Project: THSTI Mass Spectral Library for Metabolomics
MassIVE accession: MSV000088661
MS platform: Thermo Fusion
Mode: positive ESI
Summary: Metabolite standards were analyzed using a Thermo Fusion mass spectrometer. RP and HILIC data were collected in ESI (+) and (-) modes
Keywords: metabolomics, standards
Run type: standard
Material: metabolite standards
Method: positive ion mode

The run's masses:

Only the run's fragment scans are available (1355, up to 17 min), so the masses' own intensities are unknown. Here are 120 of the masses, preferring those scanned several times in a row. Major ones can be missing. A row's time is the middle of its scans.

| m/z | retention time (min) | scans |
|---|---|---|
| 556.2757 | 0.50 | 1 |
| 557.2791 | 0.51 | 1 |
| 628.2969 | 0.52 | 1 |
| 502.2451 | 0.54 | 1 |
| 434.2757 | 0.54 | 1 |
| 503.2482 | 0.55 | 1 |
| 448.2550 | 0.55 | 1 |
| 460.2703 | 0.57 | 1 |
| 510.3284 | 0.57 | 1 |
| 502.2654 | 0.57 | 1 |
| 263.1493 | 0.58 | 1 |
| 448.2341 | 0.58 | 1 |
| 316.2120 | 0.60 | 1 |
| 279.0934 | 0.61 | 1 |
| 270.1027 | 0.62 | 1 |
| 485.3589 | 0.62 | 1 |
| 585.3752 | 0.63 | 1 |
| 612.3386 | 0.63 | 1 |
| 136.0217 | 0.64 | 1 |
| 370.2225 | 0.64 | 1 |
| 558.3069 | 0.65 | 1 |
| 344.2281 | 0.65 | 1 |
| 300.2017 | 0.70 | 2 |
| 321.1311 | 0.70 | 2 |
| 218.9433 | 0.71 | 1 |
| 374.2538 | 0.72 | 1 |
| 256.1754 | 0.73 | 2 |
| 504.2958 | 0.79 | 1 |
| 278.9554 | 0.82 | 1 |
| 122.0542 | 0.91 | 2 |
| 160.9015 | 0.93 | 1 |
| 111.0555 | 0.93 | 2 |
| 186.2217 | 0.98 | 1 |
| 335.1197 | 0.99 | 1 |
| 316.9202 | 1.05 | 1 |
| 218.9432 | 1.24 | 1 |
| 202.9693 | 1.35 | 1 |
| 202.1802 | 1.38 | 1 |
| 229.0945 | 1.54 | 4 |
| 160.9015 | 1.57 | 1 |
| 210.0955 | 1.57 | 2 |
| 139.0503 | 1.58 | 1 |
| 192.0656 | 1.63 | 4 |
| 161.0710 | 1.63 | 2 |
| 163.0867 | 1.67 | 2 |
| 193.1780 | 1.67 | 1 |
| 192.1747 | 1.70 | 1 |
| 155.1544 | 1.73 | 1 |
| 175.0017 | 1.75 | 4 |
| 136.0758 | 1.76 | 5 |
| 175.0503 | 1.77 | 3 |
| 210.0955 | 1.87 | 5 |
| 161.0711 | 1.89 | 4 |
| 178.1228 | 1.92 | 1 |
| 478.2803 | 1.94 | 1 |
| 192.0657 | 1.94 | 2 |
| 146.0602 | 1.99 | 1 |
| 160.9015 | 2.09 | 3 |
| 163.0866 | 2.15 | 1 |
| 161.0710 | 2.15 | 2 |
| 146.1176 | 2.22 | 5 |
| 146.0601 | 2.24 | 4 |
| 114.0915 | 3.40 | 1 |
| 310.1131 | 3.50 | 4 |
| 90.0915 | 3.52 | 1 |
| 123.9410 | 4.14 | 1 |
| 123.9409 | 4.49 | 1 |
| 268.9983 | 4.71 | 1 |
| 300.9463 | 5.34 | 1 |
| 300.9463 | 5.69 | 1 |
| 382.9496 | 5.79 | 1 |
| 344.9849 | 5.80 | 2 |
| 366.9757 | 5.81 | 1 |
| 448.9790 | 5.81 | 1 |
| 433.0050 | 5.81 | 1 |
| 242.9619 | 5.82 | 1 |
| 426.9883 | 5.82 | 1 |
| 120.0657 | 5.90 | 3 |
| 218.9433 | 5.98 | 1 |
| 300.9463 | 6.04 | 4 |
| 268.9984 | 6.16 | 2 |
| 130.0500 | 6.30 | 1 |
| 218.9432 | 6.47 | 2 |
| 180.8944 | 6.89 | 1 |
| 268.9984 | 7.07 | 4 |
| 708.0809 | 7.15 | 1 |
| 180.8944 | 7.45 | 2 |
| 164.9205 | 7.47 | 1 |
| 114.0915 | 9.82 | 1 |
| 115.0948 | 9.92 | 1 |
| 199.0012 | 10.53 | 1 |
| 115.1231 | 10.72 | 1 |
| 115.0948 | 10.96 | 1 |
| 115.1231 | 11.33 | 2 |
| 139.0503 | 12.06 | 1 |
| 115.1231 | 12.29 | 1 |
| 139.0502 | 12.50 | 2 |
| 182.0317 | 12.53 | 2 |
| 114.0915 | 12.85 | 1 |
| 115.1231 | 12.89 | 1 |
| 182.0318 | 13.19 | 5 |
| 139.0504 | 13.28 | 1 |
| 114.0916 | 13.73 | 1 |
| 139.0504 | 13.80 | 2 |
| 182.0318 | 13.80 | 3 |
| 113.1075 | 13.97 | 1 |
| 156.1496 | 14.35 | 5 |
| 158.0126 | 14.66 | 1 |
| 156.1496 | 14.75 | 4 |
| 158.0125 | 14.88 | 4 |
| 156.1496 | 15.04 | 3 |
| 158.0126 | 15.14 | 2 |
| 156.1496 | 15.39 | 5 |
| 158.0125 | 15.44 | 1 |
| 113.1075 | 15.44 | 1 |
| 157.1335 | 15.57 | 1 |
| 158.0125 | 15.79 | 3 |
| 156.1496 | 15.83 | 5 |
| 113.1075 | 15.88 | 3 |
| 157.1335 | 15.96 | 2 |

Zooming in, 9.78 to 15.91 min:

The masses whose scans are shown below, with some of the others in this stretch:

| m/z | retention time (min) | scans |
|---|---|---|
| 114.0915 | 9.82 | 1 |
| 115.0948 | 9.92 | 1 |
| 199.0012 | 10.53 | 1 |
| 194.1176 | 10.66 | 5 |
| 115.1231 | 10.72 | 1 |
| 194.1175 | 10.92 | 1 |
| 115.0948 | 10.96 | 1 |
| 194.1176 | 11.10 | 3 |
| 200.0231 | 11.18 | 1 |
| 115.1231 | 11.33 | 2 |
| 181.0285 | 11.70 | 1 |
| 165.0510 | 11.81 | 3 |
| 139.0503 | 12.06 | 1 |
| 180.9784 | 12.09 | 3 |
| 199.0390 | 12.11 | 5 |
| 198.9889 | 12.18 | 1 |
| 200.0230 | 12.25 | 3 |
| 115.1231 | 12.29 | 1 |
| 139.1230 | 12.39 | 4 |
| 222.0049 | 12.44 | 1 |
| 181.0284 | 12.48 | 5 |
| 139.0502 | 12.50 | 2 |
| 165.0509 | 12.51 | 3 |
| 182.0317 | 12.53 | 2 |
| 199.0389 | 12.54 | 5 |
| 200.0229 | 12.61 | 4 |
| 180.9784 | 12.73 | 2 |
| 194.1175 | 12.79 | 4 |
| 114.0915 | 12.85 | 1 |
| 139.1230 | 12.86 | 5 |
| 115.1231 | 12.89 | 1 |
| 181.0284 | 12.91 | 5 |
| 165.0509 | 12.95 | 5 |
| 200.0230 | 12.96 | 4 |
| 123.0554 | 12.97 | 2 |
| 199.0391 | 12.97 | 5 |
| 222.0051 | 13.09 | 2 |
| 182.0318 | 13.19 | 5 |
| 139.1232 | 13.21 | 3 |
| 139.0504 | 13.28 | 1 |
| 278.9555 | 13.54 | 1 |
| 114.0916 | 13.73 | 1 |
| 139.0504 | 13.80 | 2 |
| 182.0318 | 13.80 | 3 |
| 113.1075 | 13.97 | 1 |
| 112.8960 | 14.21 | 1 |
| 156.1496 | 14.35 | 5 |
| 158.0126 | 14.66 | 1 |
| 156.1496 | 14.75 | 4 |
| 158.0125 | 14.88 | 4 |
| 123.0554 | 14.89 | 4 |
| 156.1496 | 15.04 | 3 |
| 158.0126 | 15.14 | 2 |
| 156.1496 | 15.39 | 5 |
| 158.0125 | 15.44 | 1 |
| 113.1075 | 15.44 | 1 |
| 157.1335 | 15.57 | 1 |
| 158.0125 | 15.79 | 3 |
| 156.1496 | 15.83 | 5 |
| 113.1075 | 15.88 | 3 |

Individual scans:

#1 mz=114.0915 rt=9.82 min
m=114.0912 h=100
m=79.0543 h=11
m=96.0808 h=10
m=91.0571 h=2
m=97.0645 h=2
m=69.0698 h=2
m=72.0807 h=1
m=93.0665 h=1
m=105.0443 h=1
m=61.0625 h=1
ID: Composition C6H12NO+; not identified further. Estimated probability 1.00.
Assigned peaks:
69.0698 = C5H9+ (CH3NO lost)
72.0807 = C4H10N+ (C2H2O lost)
79.0543 = C6H7+ (H2O + NH3 lost)
96.0808 = C6H10N+ (H2O lost)
97.0645 = C6H9O+ (NH3 lost)
114.0912 = precursor

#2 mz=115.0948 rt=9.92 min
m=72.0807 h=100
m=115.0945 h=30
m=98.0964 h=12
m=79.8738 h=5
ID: Tentatively Caprolactam, OC1=NCCCCC1 (C6H11NO, [M+H]+). What was isolated is the M+1 isotope of that ion. Estimated probability 0.57.

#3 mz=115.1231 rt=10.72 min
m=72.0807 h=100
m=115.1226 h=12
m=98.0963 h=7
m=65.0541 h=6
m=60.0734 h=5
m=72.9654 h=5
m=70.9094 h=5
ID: Ion C6H15N2+, likely [M+H]+ of C6H14N2; structure open. Estimated probability 0.87.
Candidates for C6H14N2 [M+H]+, with the chance of each:
1-ethylpiperazine, CCN1CCNCC1: 0.18
not listed: 0.82
Assigned peaks:
72.0807 = C4H10N+ (C2H5N lost)
98.0963 = C6H12N+ (NH3 lost)
115.1226 = precursor

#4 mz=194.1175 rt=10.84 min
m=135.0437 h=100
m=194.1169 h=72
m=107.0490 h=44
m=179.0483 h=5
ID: Composition C11H16NO2+; not identified further. Estimated probability 0.99.
Assigned peaks:
107.0490 = C7H7O+ (C4H9NO lost)
135.0437 = C8H7O2+ (C3H9N lost)
194.1169 = precursor

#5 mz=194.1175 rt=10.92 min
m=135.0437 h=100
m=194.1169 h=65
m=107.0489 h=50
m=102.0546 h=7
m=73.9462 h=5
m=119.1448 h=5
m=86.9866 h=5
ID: Composition C11H16NO2+; not identified further. Estimated probability 0.99.
Assigned peaks:
102.0546 = C4H8NO2+ (C7H8 lost)
107.0489 = C7H7O+ (C4H9NO lost)
135.0437 = C8H7O2+ (C3H9N lost)
194.1169 = precursor

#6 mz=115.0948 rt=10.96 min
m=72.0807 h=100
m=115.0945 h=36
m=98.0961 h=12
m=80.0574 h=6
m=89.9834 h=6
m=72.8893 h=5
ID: Ion formula probably C6H12NO+. What was isolated is the M+1 isotope of that ion. Estimated probability 0.69.

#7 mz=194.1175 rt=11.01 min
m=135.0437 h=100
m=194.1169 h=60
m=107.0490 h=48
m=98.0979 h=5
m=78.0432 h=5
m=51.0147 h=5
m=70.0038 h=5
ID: Composition C11H16NO2+; not identified further. Estimated probability 0.98.
Assigned peaks:
107.0490 = C7H7O+ (C4H9NO lost)
135.0437 = C8H7O2+ (C3H9N lost)
194.1169 = precursor

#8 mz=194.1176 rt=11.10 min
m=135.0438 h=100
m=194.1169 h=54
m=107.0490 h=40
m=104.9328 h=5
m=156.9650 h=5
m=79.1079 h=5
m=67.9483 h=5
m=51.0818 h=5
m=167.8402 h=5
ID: Composition C11H16NO2+; not identified further. Estimated probability 0.99.
Assigned peaks:
107.0490 = C7H7O+ (C4H9NO lost)
135.0438 = C8H7O2+ (C3H9N lost)
194.1169 = precursor

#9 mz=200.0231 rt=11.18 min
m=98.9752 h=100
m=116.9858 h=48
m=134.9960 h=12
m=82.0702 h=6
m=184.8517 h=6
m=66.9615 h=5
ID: Likely inorganic or metal-containing ion. Estimated probability 0.80.

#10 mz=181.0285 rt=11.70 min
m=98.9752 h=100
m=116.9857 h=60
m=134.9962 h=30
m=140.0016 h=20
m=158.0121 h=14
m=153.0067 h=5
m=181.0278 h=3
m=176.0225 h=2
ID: Probably not a sample metabolite as such: calcium adduct ion, CaC6H9N2O2+. Estimated probability 0.89.

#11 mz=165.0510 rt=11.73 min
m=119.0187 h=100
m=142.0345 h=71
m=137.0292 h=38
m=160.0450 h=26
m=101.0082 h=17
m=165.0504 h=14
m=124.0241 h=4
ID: Probably not a sample metabolite as such: magnesium adduct ion, MgC6H9N2O2+. Estimated probability 0.76.

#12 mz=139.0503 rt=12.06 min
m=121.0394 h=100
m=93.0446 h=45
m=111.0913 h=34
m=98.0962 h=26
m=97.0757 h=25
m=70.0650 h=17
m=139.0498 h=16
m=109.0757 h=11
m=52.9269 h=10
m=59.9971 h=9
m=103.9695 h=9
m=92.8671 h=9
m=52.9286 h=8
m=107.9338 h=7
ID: Ion C6H7N2O2+, likely [M+H]+ of C6H6N2O2; structure open. Estimated probability 0.98.
Candidates for C6H6N2O2 [M+H]+, with the chance of each:
Urocanic acid, O=C(O)C=Cc1cnc[nH]1: 0.35
2-aminonicotinic acid, Nc1ncccc1C(=O)O: 0.05
not listed: 0.60
Assigned peaks:
93.0446 = C5H5N2+ (CH2O2 lost)
121.0394 = C6H5N2O+ (H2O lost)
139.0498 = precursor

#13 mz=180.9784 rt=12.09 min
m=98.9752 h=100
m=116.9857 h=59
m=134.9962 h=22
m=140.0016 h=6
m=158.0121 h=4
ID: Likely inorganic or metal-containing ion. Estimated probability 0.80.

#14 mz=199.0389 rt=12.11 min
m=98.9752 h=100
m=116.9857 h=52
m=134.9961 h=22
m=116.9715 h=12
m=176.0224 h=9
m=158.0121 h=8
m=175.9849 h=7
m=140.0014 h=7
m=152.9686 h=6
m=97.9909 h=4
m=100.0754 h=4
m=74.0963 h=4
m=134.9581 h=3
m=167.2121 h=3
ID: Likely inorganic or metal-containing ion. Estimated probability 0.80.

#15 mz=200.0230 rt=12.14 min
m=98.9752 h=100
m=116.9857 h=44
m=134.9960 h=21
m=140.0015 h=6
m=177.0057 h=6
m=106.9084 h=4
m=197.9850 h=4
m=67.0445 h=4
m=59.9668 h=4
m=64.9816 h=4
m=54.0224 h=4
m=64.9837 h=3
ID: Likely inorganic or metal-containing ion. Estimated probability 0.80.

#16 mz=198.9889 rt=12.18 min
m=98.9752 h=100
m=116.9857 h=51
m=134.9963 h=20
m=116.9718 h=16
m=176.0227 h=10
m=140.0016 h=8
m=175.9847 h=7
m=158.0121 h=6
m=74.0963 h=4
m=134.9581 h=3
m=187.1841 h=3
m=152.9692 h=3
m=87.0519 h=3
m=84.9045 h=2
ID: Probably not a sample metabolite as such: calcium adduct ion, CaC4H8O5Na+. Estimated probability 0.61.

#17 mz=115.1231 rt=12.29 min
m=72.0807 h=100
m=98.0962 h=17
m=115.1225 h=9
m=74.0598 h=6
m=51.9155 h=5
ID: Composition C6H15N2+; not identified further. Estimated probability 1.00.
Assigned peaks:
72.0807 = C4H10N+ (C2H5N lost)
98.0962 = C6H12N+ (NH3 lost)
115.1225 = precursor

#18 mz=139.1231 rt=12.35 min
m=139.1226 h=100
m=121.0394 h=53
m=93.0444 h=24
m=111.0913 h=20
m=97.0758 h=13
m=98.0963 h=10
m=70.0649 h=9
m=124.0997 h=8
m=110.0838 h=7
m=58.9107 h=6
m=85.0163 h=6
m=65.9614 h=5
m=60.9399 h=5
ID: Ion formula probably C8H15N2+.

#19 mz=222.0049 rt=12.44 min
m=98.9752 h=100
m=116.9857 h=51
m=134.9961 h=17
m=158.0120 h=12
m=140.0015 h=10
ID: Probably not a sample metabolite as such: calcium adduct ion, CaC6H9NO4Na+. Estimated probability 0.94.

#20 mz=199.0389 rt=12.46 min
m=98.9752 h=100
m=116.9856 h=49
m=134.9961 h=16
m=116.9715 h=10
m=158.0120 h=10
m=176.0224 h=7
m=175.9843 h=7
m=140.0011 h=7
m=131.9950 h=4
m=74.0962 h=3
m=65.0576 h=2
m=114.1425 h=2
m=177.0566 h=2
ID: Likely inorganic or metal-containing ion. Estimated probability 0.80.

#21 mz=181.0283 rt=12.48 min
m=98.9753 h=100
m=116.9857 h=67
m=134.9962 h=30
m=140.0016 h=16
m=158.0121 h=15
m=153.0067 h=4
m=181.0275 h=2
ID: Probably not a sample metabolite as such: calcium adduct ion, CaC6H9N2O2+. Estimated probability 0.89.

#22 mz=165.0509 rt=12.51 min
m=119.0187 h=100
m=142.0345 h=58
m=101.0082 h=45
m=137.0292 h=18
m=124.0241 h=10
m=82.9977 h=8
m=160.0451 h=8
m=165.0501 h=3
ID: Probably not a sample metabolite as such: magnesium adduct ion, MgC6H9N2O2+. Estimated probability 0.76.

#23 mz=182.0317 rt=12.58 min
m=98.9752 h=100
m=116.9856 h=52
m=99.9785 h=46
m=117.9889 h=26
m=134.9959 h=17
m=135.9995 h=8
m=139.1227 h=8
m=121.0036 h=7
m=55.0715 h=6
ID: Likely inorganic or metal-containing ion. Estimated probability 0.80.

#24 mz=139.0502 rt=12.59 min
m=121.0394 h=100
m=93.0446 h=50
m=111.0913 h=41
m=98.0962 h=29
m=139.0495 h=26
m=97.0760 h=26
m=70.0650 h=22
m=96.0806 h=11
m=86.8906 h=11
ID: Ion C6H7N2O2+, likely [M+H]+ of C6H6N2O2; structure open. Estimated probability 1.00.
Candidates for C6H6N2O2 [M+H]+, with the chance of each:
Urocanic acid, O=C(O)C=Cc1cnc[nH]1: 0.36
2-aminonicotinic acid, Nc1ncccc1C(=O)O: 0.05
not listed: 0.59
Assigned peaks:
93.0446 = C5H5N2+ (CH2O2 lost)
121.0394 = C6H5N2O+ (H2O lost)
139.0495 = precursor

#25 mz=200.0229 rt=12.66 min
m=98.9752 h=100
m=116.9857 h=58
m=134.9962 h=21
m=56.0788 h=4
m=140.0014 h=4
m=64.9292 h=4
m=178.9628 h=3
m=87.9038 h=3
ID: Likely inorganic or metal-containing ion. Estimated probability 0.80.

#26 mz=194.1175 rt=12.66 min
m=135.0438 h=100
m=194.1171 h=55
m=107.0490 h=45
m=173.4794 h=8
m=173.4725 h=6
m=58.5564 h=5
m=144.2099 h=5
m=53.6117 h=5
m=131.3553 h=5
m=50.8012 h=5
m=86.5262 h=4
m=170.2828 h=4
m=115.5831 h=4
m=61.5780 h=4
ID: Composition C11H16NO2+; not identified further. Estimated probability 0.99.
Assigned peaks:
107.0490 = C7H7O+ (C4H9NO lost)
135.0438 = C8H7O2+ (C3H9N lost)
194.1171 = precursor

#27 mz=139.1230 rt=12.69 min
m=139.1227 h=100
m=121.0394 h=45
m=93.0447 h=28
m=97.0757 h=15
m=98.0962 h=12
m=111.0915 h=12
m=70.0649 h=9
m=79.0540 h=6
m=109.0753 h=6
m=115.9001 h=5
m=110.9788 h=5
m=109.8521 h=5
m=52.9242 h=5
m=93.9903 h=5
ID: Ion formula probably C8H15N2+.

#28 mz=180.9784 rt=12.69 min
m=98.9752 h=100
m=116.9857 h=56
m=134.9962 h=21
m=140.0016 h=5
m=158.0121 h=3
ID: Likely inorganic or metal-containing ion. Estimated probability 0.80.

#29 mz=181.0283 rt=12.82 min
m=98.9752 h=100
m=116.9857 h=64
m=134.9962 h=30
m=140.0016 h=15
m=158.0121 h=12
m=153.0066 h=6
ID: Probably not a sample metabolite as such: calcium adduct ion, CaC6H9N2O2+. Estimated probability 0.89.

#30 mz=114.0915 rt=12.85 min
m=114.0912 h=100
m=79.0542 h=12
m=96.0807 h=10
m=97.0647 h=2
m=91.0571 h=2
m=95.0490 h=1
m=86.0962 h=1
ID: Composition C6H12NO+; not identified further. Estimated probability 1.00.
Assigned peaks:
79.0542 = C6H7+ (H2O + NH3 lost)
86.0962 = C5H12N+ (CO lost)
96.0807 = C6H10N+ (H2O lost)
97.0647 = C6H9O+ (NH3 lost)
114.0912 = precursor

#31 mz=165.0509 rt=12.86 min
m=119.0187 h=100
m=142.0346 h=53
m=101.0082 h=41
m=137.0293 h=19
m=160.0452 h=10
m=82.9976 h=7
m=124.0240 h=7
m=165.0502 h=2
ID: Probably not a sample metabolite as such: magnesium adduct ion, MgC6H9N2O2+. Estimated probability 0.76.

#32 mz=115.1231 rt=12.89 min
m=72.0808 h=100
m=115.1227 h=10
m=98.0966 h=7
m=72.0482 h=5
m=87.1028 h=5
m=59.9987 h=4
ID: Composition C6H15N2+; not identified further. A better scan would help confirm this. Estimated probability 0.98.
Assigned peaks:
72.0808 = C4H10N+ (C2H5N lost)
98.0966 = C6H12N+ (NH3 lost)
115.1227 = precursor

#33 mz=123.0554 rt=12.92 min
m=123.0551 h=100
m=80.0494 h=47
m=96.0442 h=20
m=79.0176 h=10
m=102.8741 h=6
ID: Tentatively Isonicotinamide, NC(=O)c1ccncc1 or a related isomer (C6H6N2O, [M+H]+). Estimated probability 0.53.
Assigned peaks:
79.0176 = C5H3O+ (CH4N2 lost)
80.0494 = C5H6N+ (HNCO lost)
96.0442 = C5H6NO+ (HCN lost)
123.0551 = precursor

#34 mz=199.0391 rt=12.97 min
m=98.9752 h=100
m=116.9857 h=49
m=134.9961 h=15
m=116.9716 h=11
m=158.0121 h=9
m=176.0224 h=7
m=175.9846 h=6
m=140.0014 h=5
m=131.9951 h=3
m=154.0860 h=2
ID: Likely inorganic or metal-containing ion. Estimated probability 0.80.

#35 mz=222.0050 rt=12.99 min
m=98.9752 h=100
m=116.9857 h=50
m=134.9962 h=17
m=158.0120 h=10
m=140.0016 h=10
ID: Probably not a sample metabolite as such: calcium adduct ion, CaC6H9NO4Na+. Estimated probability 0.94.

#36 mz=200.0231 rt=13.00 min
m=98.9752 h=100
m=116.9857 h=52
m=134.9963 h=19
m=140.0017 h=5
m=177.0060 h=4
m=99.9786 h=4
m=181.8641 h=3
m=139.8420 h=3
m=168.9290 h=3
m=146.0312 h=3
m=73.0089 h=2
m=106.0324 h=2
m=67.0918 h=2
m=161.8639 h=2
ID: Likely inorganic or metal-containing ion. Estimated probability 0.80.

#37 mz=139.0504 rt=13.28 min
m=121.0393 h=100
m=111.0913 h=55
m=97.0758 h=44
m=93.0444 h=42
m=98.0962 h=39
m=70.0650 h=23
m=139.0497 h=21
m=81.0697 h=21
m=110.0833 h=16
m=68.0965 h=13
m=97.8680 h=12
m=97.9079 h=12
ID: Ion C6H7N2O2+, likely [M+H]+ of C6H6N2O2; structure open.

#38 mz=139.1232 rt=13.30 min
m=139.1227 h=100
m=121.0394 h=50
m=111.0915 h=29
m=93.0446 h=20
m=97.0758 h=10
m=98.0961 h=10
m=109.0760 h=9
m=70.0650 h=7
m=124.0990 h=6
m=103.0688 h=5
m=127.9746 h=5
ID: Ion formula probably C8H15N2+. Estimated probability 0.62.
Assigned peaks:
70.0650 = C4H8N+ (C4H7N lost)
97.0758 = C5H9N2+ (C3H6 lost)
98.0961 = C6H12N+ (C2H3N lost)
109.0760 = C6H9N2+ (C2H6 lost)
111.0915 = C6H11N2+ (C2H4 lost)
139.1227 = precursor

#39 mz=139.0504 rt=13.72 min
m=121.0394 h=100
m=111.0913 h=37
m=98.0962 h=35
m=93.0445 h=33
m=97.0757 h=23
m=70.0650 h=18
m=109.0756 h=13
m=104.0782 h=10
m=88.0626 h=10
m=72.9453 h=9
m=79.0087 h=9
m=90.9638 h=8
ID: Ion C6H7N2O2+, likely [M+H]+ of C6H6N2O2; structure open.

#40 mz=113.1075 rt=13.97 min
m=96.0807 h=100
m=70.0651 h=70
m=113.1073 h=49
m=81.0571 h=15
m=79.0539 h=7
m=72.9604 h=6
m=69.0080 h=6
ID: Ion C6H13N2+, likely [M+H]+ of C6H12N2; structure open. Estimated probability 0.87.
Assigned peaks:
70.0651 = C4H8N+ (C2H5N lost)
96.0807 = C6H10N+ (NH3 lost)
113.1073 = precursor

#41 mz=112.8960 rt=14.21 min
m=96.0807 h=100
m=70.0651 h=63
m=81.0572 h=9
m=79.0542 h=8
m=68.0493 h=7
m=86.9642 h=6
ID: No confident formula. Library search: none.

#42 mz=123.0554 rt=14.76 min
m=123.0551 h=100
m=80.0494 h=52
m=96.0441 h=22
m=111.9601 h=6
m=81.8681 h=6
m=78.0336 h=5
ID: Ion C6H7N2O+, likely [M+H]+ of C6H6N2O; structure open. Estimated probability 0.98.
Assigned peaks:
78.0336 = C5H4N+ (CH3NO lost)
80.0494 = C5H6N+ (HNCO lost)
96.0441 = C5H6NO+ (HCN lost)
123.0551 = precursor

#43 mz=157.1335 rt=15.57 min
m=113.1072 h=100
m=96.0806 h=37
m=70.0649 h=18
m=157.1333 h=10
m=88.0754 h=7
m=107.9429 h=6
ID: Ion C8H17N2O+, likely [M+H]+ of C8H16N2O; structure open. Estimated probability 0.92.
Assigned peaks:
70.0649 = C4H8N+ (C4H9NO lost)
88.0754 = C4H10NO+ (C4H7N lost)
96.0806 = C6H10N+ (C2H7NO lost)
113.1072 = C6H13N2+ (C2H4O lost)
157.1333 = precursor

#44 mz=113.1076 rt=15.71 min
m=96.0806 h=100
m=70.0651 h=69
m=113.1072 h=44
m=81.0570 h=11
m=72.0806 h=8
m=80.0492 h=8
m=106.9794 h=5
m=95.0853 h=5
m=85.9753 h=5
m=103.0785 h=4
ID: Composition C6H13N2+; not identified further. Estimated probability 1.00.
Assigned peaks:
70.0651 = C4H8N+ (C2H5N lost)
72.0806 = C4H10N+ (C2H3N lost)
96.0806 = C6H10N+ (NH3 lost)
113.1072 = precursor

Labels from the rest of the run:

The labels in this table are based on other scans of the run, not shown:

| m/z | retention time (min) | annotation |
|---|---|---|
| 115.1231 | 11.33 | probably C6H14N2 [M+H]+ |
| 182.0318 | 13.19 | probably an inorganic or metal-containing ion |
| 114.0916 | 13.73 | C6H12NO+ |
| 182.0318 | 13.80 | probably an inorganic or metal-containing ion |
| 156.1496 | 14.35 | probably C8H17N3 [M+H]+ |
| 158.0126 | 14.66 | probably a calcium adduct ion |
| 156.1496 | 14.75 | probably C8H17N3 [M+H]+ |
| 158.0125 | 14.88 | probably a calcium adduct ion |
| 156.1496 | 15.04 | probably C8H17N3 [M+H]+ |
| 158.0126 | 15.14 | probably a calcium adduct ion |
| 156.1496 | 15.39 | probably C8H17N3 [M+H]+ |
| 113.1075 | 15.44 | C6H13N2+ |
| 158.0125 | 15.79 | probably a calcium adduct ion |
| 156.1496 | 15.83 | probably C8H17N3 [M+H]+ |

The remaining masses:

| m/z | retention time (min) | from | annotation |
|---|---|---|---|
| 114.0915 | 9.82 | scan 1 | C6H12NO+ |
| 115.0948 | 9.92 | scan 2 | perhaps an isotope peak of C6H12NO+ |
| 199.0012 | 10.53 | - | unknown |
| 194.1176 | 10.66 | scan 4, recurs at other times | C11H16NO2+ (perhaps background, or a peak's tail) |
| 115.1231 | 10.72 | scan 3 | probably C6H14N2 [M+H]+ |
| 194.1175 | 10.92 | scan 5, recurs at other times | C11H16NO2+ (perhaps background, or a peak's tail) |
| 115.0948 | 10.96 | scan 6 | perhaps an isotope peak of C6H12NO+ |
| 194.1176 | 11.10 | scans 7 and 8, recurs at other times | C11H16NO2+ (perhaps background, or a peak's tail) |
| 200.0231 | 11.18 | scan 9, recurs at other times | probably an inorganic or metal-containing ion (perhaps background, or a peak's tail) |
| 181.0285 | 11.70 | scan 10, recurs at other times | probably a calcium adduct ion (perhaps background, or a peak's tail) |
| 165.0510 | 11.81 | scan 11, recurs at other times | probably a magnesium adduct ion (perhaps background, or a peak's tail) |
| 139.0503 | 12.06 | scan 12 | probably C6H6N2O2 [M+H]+ |
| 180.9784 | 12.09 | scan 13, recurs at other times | probably an inorganic or metal-containing ion (perhaps background, or a peak's tail) |
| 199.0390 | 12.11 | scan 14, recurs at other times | probably an inorganic or metal-containing ion (perhaps background, or a peak's tail) |
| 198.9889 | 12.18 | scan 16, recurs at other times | probably a calcium adduct ion (perhaps background, or a peak's tail) |
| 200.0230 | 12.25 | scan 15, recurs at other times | probably an inorganic or metal-containing ion (perhaps background, or a peak's tail) |
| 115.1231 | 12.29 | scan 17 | C6H15N2+ |
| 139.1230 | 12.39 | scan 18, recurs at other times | tentatively C8H15N2+ (perhaps background, or a peak's tail) |
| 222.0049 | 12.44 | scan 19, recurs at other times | probably a calcium adduct ion (perhaps background, or a peak's tail) |
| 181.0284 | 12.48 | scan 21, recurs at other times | probably a calcium adduct ion (perhaps background, or a peak's tail) |
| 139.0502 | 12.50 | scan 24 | probably C6H6N2O2 [M+H]+ |
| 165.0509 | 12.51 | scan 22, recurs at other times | probably a magnesium adduct ion (perhaps background, or a peak's tail) |
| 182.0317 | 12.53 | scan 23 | probably an inorganic or metal-containing ion |
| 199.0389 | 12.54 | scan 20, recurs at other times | probably an inorganic or metal-containing ion (perhaps background, or a peak's tail) |
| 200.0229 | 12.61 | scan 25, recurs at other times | probably an inorganic or metal-containing ion (perhaps background, or a peak's tail) |
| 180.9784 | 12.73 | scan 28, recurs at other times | probably an inorganic or metal-containing ion (perhaps background, or a peak's tail) |
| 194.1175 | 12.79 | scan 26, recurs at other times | C11H16NO2+ (perhaps background, or a peak's tail) |
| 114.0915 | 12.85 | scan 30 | C6H12NO+ |
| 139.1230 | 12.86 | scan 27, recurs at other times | tentatively C8H15N2+ (perhaps background, or a peak's tail) |
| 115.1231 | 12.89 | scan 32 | probably C6H15N2+ |
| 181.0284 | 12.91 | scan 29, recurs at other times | probably a calcium adduct ion (perhaps background, or a peak's tail) |
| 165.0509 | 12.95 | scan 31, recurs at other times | probably a magnesium adduct ion (perhaps background, or a peak's tail) |
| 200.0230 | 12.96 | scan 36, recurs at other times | probably an inorganic or metal-containing ion (perhaps background, or a peak's tail) |
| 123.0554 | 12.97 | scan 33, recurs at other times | tentatively Isonicotinamide or an isomer, C6H6N2O [M+H]+ (perhaps background, or a peak's tail) |
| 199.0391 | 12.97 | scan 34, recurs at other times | probably an inorganic or metal-containing ion (perhaps background, or a peak's tail) |
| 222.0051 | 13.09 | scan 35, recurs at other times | probably a calcium adduct ion (perhaps background, or a peak's tail) |
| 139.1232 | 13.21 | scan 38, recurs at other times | tentatively C8H15N2+ (perhaps background, or a peak's tail) |
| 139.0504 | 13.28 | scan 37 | probably C6H6N2O2 [M+H]+ |
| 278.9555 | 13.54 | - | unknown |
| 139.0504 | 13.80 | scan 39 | probably C6H6N2O2 [M+H]+ |
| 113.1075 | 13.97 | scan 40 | probably C6H12N2 [M+H]+ |
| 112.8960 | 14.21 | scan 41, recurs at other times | unknown (perhaps background, or a peak's tail) |
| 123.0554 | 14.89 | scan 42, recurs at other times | probably C6H6N2O [M+H]+ (perhaps background, or a peak's tail) |
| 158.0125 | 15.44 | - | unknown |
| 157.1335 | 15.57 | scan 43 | probably C8H16N2O [M+H]+ |
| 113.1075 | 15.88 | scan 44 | C6H13N2+ |